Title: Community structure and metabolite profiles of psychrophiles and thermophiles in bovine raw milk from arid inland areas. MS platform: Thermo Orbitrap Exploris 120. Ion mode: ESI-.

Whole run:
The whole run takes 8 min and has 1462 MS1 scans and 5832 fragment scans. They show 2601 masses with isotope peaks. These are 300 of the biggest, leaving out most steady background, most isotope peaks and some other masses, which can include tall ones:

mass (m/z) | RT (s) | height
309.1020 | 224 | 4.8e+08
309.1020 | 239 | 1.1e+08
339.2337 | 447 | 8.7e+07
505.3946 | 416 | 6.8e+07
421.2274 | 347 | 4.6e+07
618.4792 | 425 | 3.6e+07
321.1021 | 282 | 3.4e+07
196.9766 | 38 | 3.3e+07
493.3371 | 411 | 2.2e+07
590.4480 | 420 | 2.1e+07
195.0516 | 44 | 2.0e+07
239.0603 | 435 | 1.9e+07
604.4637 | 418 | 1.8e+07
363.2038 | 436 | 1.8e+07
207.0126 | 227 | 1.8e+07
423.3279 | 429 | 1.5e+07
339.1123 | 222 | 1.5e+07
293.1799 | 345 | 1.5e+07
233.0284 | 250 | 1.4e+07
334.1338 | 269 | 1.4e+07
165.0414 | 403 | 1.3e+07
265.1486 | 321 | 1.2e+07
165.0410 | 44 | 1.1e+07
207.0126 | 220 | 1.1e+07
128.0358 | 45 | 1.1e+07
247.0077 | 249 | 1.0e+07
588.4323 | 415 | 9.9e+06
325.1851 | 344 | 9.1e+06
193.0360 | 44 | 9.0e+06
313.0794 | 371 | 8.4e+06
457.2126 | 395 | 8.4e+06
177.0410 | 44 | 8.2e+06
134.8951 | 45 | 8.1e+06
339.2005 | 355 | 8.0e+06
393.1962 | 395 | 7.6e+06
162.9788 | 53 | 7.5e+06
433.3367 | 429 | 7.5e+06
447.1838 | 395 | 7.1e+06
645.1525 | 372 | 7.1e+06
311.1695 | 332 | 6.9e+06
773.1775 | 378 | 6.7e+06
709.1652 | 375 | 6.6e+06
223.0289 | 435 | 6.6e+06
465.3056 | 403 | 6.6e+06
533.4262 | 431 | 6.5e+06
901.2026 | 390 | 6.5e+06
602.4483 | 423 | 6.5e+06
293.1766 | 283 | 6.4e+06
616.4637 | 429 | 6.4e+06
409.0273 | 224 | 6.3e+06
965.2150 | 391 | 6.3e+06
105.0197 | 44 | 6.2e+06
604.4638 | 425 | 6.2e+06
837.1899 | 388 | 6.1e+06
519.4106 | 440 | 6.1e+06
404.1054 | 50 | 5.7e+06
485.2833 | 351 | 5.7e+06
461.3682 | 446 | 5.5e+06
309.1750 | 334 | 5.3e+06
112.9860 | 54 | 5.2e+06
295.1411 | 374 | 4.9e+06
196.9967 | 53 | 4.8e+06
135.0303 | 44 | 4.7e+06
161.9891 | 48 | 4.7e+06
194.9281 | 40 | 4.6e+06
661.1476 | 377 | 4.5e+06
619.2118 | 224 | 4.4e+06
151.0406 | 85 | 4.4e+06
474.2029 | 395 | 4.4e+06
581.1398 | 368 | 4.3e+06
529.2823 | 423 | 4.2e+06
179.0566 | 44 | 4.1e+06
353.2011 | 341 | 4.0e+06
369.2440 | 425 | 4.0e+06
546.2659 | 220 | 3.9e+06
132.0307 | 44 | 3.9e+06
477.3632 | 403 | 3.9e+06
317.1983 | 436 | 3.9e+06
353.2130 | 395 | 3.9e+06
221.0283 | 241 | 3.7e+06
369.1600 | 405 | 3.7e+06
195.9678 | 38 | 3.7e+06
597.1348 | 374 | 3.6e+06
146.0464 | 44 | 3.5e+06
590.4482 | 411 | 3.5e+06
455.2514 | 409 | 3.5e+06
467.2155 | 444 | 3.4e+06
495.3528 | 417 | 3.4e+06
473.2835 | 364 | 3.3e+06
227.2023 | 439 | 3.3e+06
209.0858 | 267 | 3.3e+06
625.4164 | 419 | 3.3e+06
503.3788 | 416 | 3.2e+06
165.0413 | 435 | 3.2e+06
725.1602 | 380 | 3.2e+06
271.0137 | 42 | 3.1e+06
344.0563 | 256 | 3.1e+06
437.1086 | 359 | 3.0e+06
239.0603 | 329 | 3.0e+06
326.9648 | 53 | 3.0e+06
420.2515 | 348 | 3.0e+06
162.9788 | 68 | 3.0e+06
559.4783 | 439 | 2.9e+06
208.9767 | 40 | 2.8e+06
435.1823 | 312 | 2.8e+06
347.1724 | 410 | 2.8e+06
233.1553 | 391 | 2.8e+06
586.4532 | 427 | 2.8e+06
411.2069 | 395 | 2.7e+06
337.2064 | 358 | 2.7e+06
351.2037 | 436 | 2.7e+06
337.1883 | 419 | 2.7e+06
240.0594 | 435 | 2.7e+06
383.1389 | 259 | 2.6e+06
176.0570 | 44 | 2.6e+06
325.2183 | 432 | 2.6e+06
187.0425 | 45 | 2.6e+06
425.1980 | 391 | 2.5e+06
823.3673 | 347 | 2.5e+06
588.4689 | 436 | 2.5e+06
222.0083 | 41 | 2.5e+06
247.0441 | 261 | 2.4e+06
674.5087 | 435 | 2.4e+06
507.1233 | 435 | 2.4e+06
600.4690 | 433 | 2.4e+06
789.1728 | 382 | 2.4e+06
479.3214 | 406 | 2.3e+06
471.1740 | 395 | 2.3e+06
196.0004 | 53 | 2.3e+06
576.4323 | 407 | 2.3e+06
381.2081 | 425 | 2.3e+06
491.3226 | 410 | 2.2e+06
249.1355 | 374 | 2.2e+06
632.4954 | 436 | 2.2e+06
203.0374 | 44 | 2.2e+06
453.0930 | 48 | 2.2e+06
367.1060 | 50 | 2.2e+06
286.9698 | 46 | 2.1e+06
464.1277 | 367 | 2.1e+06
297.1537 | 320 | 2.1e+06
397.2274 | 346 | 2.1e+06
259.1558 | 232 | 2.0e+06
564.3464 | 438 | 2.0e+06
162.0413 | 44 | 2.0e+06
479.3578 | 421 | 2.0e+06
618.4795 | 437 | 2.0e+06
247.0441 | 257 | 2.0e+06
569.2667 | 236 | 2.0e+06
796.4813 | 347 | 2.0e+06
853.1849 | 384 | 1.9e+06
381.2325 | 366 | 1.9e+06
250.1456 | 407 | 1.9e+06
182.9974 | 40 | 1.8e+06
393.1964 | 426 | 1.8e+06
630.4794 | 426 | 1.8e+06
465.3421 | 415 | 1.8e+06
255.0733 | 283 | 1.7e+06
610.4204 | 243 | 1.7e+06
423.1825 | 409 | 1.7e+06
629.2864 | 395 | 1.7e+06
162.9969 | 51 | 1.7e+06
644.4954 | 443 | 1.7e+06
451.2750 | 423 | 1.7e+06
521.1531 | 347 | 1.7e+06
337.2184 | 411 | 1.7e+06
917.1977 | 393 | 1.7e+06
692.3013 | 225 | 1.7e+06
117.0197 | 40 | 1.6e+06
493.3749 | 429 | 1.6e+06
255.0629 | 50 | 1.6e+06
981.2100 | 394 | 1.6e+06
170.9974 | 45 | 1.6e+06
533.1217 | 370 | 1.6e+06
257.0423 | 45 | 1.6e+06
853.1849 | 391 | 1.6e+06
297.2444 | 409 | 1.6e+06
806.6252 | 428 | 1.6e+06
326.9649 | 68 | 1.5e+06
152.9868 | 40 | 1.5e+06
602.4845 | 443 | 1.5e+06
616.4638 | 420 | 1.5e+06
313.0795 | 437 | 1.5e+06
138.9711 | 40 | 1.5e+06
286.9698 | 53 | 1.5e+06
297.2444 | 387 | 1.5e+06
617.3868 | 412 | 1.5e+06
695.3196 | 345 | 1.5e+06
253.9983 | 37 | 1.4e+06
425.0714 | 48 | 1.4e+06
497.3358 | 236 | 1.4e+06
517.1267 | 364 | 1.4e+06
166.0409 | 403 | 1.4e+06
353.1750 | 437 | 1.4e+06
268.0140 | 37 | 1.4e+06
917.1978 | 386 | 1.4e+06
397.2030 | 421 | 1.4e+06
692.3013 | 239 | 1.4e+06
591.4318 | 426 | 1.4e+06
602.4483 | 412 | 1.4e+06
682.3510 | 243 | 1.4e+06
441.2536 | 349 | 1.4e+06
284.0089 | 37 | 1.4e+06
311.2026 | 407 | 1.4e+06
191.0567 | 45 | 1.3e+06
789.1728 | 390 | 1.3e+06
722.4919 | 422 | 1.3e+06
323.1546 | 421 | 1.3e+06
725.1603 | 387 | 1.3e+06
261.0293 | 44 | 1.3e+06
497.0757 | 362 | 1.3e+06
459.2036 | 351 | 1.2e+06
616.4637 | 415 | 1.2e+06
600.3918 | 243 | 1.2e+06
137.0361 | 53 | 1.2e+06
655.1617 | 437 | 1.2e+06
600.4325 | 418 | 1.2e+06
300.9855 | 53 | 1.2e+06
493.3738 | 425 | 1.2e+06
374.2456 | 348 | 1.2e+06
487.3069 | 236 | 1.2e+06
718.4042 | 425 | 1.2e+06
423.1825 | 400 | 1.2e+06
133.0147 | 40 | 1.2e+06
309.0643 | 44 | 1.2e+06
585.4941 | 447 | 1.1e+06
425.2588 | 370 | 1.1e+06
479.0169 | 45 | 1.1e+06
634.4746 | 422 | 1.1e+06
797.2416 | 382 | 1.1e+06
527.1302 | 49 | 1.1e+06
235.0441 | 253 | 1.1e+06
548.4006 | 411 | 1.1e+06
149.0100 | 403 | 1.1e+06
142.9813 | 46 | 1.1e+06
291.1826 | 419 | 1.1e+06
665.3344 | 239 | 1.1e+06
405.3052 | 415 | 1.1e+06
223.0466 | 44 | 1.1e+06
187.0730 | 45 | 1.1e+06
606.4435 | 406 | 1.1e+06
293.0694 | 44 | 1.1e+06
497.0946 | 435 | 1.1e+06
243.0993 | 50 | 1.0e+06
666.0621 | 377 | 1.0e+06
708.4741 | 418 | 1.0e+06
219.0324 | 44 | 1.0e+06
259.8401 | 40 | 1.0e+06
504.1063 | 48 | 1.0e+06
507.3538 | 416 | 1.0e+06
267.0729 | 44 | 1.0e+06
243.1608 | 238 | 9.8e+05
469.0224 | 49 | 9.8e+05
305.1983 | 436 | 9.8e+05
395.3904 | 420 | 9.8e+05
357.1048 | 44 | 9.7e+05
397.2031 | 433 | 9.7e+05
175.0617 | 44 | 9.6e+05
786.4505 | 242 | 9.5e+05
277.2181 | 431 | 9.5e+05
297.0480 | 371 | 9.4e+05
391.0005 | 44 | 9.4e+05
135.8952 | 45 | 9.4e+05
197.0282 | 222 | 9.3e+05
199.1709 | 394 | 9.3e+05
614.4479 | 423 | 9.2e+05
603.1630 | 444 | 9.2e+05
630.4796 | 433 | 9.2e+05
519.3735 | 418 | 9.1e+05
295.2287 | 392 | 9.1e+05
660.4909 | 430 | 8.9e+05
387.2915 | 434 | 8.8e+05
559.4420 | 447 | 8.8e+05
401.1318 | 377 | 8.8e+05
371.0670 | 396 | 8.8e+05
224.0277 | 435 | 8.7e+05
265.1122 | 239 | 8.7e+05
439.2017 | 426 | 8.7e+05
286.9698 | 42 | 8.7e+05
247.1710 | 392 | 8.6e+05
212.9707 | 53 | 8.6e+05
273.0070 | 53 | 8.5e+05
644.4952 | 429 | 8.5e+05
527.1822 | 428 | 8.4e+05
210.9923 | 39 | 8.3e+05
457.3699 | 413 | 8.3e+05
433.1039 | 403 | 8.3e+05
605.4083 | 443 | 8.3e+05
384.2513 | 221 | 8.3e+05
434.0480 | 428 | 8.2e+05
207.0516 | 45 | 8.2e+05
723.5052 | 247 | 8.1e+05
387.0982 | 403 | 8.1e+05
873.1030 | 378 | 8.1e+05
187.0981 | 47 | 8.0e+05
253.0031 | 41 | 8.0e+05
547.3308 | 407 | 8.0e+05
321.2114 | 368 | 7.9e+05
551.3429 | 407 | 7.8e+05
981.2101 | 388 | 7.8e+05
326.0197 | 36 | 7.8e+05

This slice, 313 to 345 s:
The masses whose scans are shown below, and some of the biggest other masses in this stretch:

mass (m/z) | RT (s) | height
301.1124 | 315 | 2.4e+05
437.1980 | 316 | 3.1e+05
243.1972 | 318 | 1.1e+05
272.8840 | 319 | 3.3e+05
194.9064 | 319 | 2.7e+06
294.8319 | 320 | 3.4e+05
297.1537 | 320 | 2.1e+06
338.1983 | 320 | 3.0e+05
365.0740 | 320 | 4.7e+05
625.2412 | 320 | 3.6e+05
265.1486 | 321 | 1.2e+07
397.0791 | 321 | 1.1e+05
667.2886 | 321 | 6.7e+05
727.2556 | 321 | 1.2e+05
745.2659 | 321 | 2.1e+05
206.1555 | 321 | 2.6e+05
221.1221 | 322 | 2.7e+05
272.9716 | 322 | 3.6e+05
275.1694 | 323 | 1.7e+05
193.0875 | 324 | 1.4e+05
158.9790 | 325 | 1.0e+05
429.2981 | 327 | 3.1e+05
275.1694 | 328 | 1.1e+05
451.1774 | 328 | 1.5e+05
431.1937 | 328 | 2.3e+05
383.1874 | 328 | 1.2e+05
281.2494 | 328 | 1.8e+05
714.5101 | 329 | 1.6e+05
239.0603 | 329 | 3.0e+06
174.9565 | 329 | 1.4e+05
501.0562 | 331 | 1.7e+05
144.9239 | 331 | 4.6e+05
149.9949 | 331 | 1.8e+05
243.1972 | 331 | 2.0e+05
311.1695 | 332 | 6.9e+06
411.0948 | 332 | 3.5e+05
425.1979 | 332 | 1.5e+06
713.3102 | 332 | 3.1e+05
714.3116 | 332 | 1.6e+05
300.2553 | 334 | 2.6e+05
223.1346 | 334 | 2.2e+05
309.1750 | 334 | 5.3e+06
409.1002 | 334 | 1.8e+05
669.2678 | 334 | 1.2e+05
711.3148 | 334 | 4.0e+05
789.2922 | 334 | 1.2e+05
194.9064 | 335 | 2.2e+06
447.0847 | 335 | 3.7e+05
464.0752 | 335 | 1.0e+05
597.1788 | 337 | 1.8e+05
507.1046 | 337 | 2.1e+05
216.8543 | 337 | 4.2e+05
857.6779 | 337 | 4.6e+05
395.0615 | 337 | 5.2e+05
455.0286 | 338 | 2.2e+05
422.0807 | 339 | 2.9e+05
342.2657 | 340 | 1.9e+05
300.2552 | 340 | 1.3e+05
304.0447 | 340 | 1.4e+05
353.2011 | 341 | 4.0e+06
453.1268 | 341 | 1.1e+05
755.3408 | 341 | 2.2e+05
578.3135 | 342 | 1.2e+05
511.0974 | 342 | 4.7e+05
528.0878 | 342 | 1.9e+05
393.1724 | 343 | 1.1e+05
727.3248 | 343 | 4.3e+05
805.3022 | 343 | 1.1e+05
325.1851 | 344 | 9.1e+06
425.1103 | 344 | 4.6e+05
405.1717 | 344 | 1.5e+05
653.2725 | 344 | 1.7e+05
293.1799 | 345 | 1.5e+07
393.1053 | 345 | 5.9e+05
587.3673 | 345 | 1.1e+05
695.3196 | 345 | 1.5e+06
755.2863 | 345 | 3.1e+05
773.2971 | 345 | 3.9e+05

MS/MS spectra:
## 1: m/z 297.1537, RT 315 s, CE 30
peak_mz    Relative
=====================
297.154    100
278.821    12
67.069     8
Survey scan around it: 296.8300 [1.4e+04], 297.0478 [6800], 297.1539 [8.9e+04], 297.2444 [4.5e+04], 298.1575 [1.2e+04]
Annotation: Best ion formula, uncertain: C16H25O3S-. A better scan would help confirm this.

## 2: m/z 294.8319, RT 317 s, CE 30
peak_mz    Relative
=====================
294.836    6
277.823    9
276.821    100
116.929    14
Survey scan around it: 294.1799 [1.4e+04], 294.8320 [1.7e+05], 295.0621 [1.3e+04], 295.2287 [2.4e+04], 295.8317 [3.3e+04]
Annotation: Reads as inorganic or metal-containing ion.

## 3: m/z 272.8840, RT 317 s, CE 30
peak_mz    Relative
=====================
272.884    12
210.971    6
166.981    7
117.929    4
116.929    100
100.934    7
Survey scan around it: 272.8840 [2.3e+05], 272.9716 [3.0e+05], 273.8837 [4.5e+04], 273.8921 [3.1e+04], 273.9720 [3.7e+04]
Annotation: Reads as inorganic or metal-containing ion. The spectrum may be mixed.

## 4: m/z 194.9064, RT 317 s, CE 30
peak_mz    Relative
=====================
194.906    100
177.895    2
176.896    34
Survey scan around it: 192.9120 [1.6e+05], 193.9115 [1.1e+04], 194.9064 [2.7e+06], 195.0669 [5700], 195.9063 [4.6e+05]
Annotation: Reads as inorganic or metal-containing ion.

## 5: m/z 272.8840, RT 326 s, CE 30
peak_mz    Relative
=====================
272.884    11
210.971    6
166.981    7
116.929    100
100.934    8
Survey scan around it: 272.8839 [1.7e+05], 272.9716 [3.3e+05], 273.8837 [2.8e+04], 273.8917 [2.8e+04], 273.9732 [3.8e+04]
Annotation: Reads as inorganic or metal-containing ion. The spectrum may be mixed.

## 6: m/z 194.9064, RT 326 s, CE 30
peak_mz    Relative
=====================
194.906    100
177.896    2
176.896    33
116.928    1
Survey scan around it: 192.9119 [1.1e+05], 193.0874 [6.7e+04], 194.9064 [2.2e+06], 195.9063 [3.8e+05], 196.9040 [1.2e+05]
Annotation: Reads as inorganic or metal-containing ion.

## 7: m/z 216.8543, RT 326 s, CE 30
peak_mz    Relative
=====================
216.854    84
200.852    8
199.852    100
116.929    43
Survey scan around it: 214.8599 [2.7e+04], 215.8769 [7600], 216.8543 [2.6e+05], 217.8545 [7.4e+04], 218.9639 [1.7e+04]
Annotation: Reads as inorganic or metal-containing ion.

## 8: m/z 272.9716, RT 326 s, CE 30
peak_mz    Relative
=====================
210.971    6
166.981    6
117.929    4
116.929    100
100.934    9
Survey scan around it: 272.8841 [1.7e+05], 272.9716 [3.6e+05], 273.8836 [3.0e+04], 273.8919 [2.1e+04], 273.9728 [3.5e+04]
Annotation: Reads as inorganic or metal-containing ion.

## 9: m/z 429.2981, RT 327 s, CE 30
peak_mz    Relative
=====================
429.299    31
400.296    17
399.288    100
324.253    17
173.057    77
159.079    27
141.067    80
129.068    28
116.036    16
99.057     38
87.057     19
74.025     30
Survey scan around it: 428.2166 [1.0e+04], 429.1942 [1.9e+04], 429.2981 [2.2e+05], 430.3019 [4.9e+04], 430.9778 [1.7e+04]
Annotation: Likely formula C22H42N2O6 ([M-H]-, ion C22H41N2O6-).
Structure candidates for C22H42N2O6 [M-H]-, most likely first: N-3-hydroxy-13-methyl-hexadecanoyl glycyl-serine, CC(C)CCCCCCCCCCCC(O)CC(=O)NCC(=O)NC(CO)C(=O)O (0.24) | CCCCCCCCCCCCCCC(O)CC(=O)NCC(=O)NC(CO)C(=O)O (in silico) (0.08) | none of these (0.68)

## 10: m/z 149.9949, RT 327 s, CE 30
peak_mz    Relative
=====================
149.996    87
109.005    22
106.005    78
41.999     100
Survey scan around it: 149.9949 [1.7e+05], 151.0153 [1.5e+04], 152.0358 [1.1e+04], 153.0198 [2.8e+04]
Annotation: Losses from the precursor: CO2 to 106.005. Likely formula C5HN3O3 ([M-H]-, ion C5N3O3-).

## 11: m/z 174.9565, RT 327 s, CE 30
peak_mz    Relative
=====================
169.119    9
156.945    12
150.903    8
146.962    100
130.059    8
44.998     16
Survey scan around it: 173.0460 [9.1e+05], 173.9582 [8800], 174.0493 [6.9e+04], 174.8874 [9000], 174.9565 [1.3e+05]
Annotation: Losses from the precursor: H2O to 156.945, CO to 146.962.

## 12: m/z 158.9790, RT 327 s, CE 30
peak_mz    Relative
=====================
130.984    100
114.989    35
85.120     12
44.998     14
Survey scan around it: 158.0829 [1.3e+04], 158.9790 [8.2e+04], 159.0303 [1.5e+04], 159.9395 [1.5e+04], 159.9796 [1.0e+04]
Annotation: Probably not a sample metabolite as such: magnesium adduct ion, MgC3H3O6-.

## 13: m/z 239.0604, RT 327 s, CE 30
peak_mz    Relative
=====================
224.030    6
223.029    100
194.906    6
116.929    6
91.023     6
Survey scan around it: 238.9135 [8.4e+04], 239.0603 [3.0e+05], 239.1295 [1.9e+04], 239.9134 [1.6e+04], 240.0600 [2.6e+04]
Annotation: Ranked ion formulas (unconfirmed): C8H15O6S-, score 0.67. The first would be C8H16O6S as [M-H]-. Assuming C8H15O6S-: fragments: 223.029 C7H11O6S-, 91.023 C3H7OS-.

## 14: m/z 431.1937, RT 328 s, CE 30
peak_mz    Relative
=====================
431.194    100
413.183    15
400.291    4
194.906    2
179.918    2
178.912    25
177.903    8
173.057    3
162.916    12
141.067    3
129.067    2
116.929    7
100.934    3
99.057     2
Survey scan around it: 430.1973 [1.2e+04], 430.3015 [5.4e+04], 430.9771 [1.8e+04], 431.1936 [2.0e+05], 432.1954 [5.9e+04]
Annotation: Losses from the precursor: H2O to 413.183.

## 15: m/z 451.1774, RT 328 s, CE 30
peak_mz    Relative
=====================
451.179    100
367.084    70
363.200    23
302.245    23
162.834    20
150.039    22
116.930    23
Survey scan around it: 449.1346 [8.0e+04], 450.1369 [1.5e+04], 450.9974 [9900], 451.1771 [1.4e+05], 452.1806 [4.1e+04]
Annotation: Best ion formula, uncertain: C26H27O7-.

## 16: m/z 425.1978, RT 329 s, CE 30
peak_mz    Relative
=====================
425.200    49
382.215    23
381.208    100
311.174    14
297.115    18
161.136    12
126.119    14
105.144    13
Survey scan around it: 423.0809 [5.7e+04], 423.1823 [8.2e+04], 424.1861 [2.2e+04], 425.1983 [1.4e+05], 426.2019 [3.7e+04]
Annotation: Losses from the precursor: CO2 to 381.208. Best ion formula, uncertain: C25H29O6-.

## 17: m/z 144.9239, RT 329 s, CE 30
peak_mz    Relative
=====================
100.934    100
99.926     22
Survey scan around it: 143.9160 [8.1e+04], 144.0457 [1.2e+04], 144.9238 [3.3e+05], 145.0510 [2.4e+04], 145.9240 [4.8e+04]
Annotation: Reads as inorganic or metal-containing ion. A better scan would help confirm this.

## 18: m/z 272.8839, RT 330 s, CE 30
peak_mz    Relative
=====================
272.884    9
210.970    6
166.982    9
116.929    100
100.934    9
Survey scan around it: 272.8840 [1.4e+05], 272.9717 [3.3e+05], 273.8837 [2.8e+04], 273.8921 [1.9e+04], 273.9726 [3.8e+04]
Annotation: Reads as inorganic or metal-containing ion. The spectrum may be mixed.

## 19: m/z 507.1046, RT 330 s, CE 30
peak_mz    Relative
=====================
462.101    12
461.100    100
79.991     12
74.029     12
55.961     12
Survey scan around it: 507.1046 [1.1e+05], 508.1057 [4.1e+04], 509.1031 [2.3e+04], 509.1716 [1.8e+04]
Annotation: Losses from the precursor: CH2O2 to 461.100. Ranked ion formulas (unconfirmed): C29H17ClFN4O2-, score 0.09.

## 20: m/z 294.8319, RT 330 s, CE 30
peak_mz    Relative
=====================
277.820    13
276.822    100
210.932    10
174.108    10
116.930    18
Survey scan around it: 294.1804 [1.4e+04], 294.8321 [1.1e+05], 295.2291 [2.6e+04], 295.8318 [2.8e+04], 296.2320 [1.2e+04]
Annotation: Reads as inorganic or metal-containing ion.

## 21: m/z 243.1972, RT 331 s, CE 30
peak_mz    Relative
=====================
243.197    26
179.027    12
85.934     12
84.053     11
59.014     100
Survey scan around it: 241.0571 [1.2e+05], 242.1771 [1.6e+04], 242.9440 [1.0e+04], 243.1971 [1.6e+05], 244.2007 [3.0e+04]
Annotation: Composition C14H27O3-; not identified further.

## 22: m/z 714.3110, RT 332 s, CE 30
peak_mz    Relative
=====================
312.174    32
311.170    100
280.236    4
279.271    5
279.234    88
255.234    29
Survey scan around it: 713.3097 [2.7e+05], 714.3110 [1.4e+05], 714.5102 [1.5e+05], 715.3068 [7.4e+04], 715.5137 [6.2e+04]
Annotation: Ranked ion formulas (unconfirmed): C44H44NO8-, score 0.10. The spectrum may be mixed.

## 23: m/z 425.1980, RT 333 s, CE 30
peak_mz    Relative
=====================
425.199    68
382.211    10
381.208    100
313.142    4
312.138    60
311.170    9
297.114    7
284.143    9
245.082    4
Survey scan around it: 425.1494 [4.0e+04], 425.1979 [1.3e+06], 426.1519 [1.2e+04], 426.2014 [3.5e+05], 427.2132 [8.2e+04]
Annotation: Likely formula C25H30O6 ([M-H]-, ion C25H29O6-).

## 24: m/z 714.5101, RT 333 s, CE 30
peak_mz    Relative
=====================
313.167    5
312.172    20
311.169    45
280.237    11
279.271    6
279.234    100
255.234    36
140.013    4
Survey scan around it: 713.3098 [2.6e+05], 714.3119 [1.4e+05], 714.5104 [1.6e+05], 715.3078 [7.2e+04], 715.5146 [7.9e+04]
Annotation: Assigned ions: 279.271 C19H35O-, 279.234 C18H31O2-, 255.234 C16H31O2-, 140.013 C2H7NO4P-. Likely formula C39H74NO8P ([M-H]-, ion C39H73NO8P-).

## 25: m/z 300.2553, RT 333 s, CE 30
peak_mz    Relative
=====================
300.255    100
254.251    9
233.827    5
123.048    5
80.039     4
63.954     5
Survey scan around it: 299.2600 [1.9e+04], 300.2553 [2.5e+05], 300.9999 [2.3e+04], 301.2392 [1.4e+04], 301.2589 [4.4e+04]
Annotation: Losses from the precursor: CH2O2 to 254.251. Composition C17H34NO3-; not identified further.

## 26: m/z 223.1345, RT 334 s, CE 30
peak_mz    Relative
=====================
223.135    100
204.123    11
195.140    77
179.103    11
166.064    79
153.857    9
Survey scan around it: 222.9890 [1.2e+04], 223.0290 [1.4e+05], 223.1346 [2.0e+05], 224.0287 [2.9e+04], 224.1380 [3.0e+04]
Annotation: Likely formula C13H20O3 ([M-H]-, ion C13H19O3-).

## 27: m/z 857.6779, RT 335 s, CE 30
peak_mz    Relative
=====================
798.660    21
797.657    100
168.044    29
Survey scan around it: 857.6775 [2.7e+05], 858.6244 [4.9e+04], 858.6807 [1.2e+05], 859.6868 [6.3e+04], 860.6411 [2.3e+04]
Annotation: sphingomyelin; SM 42:2;O2; C47H93N2O6P; [M+HCOO]-. Sum composition; the individual chains are not resolved.

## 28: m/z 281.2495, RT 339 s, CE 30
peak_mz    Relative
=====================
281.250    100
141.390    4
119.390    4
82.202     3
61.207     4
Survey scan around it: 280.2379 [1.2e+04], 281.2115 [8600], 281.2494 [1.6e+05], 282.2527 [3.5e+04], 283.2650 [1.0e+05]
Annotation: Best ion formula, uncertain: C18H33O2-. A better scan would help confirm this.

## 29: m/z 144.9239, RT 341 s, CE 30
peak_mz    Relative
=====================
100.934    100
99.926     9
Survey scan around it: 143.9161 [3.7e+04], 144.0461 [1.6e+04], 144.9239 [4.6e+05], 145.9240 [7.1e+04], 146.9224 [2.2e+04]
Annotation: Reads as inorganic or metal-containing ion. A better scan would help confirm this.

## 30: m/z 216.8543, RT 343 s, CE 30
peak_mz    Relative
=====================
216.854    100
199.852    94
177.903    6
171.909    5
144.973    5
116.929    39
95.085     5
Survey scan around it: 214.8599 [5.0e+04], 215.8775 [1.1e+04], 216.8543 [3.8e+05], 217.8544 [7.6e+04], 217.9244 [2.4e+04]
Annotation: Reads as inorganic or metal-containing ion.

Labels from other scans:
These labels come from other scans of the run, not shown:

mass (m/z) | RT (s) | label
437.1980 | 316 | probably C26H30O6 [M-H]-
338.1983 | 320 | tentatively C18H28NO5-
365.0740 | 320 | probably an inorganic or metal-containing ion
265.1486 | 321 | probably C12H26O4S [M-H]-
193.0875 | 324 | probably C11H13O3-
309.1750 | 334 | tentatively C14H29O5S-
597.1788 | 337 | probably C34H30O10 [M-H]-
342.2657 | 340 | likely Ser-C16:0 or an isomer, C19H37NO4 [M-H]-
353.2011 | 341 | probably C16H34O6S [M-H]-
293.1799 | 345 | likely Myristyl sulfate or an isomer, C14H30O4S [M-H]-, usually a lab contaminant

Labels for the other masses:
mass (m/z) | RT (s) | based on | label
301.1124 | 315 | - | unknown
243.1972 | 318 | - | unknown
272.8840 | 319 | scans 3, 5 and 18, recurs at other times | probably an inorganic or metal-containing ion (perhaps background, or a peak's tail)
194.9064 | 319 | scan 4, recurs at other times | probably an inorganic or metal-containing ion (perhaps background, or a peak's tail)
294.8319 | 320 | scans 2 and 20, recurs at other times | probably an inorganic or metal-containing ion (perhaps background, or a peak's tail)
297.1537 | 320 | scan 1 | tentatively C16H25O3S-
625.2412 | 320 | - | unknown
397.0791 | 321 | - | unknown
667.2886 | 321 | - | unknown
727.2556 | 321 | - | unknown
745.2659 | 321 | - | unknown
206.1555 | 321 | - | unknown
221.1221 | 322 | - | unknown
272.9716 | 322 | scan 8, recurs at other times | probably an inorganic or metal-containing ion (perhaps background, or a peak's tail)
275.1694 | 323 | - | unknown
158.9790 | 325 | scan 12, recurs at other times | probably a magnesium adduct ion (perhaps background, or a peak's tail)
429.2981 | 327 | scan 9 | probably C22H42N2O6 [M-H]-
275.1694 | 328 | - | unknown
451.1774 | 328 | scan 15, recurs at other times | tentatively C26H27O7- (perhaps background, or a peak's tail)
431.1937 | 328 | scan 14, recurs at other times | unknown (perhaps background, or a peak's tail)
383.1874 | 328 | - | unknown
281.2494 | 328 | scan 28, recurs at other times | tentatively C18H33O2- (perhaps background, or a peak's tail)
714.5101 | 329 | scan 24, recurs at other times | probably C39H74NO8P [M-H]- (perhaps background, or a peak's tail)
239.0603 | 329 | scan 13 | unknown
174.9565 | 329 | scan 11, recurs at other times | unknown (perhaps background, or a peak's tail)
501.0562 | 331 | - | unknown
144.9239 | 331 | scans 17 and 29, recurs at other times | probably an inorganic or metal-containing ion (perhaps background, or a peak's tail)
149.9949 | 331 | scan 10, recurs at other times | probably C5HN3O3 [M-H]- (perhaps background, or a peak's tail)
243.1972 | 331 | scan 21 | C14H27O3-
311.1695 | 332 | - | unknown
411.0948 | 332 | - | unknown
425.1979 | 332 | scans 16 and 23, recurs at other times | probably C25H30O6 [M-H]- (perhaps background, or a peak's tail)
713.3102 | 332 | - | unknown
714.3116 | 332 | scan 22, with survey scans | probably an isotope peak of 713.3102
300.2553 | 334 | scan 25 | probably C17H34NO3-
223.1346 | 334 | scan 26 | probably C13H20O3 [M-H]-
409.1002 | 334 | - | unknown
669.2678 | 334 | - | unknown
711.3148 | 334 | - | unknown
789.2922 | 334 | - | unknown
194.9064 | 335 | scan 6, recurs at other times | probably an inorganic or metal-containing ion (perhaps background, or a peak's tail)
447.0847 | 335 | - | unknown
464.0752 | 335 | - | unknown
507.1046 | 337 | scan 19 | unknown
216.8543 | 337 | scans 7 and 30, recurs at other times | probably an inorganic or metal-containing ion (perhaps background, or a peak's tail)
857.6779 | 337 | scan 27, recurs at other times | SM 42:2;O2, C47H93N2O6P [M+HCOO]- (perhaps background, or a peak's tail)
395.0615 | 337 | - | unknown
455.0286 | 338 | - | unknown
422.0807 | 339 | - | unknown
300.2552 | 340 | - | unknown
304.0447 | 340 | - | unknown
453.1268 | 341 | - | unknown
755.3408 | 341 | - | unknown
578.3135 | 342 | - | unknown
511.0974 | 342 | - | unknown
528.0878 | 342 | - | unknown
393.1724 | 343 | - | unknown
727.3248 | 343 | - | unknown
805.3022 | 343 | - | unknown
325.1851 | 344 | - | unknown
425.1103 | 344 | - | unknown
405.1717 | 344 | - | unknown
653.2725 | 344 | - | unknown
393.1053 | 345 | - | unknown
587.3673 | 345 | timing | probably [2M-H]- of the molecule that gives 293.1799 (likely Myristyl sulfate or an isomer), usually a lab contaminant
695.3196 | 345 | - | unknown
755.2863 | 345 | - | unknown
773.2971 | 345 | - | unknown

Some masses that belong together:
- At 345 s, 2 masses probably come from one molecule, likely Myristyl sulfate or an isomer (C14H30O4S), usually a lab contaminant: 293.1799 [M-H]- and 587.3673 [2M-H]-.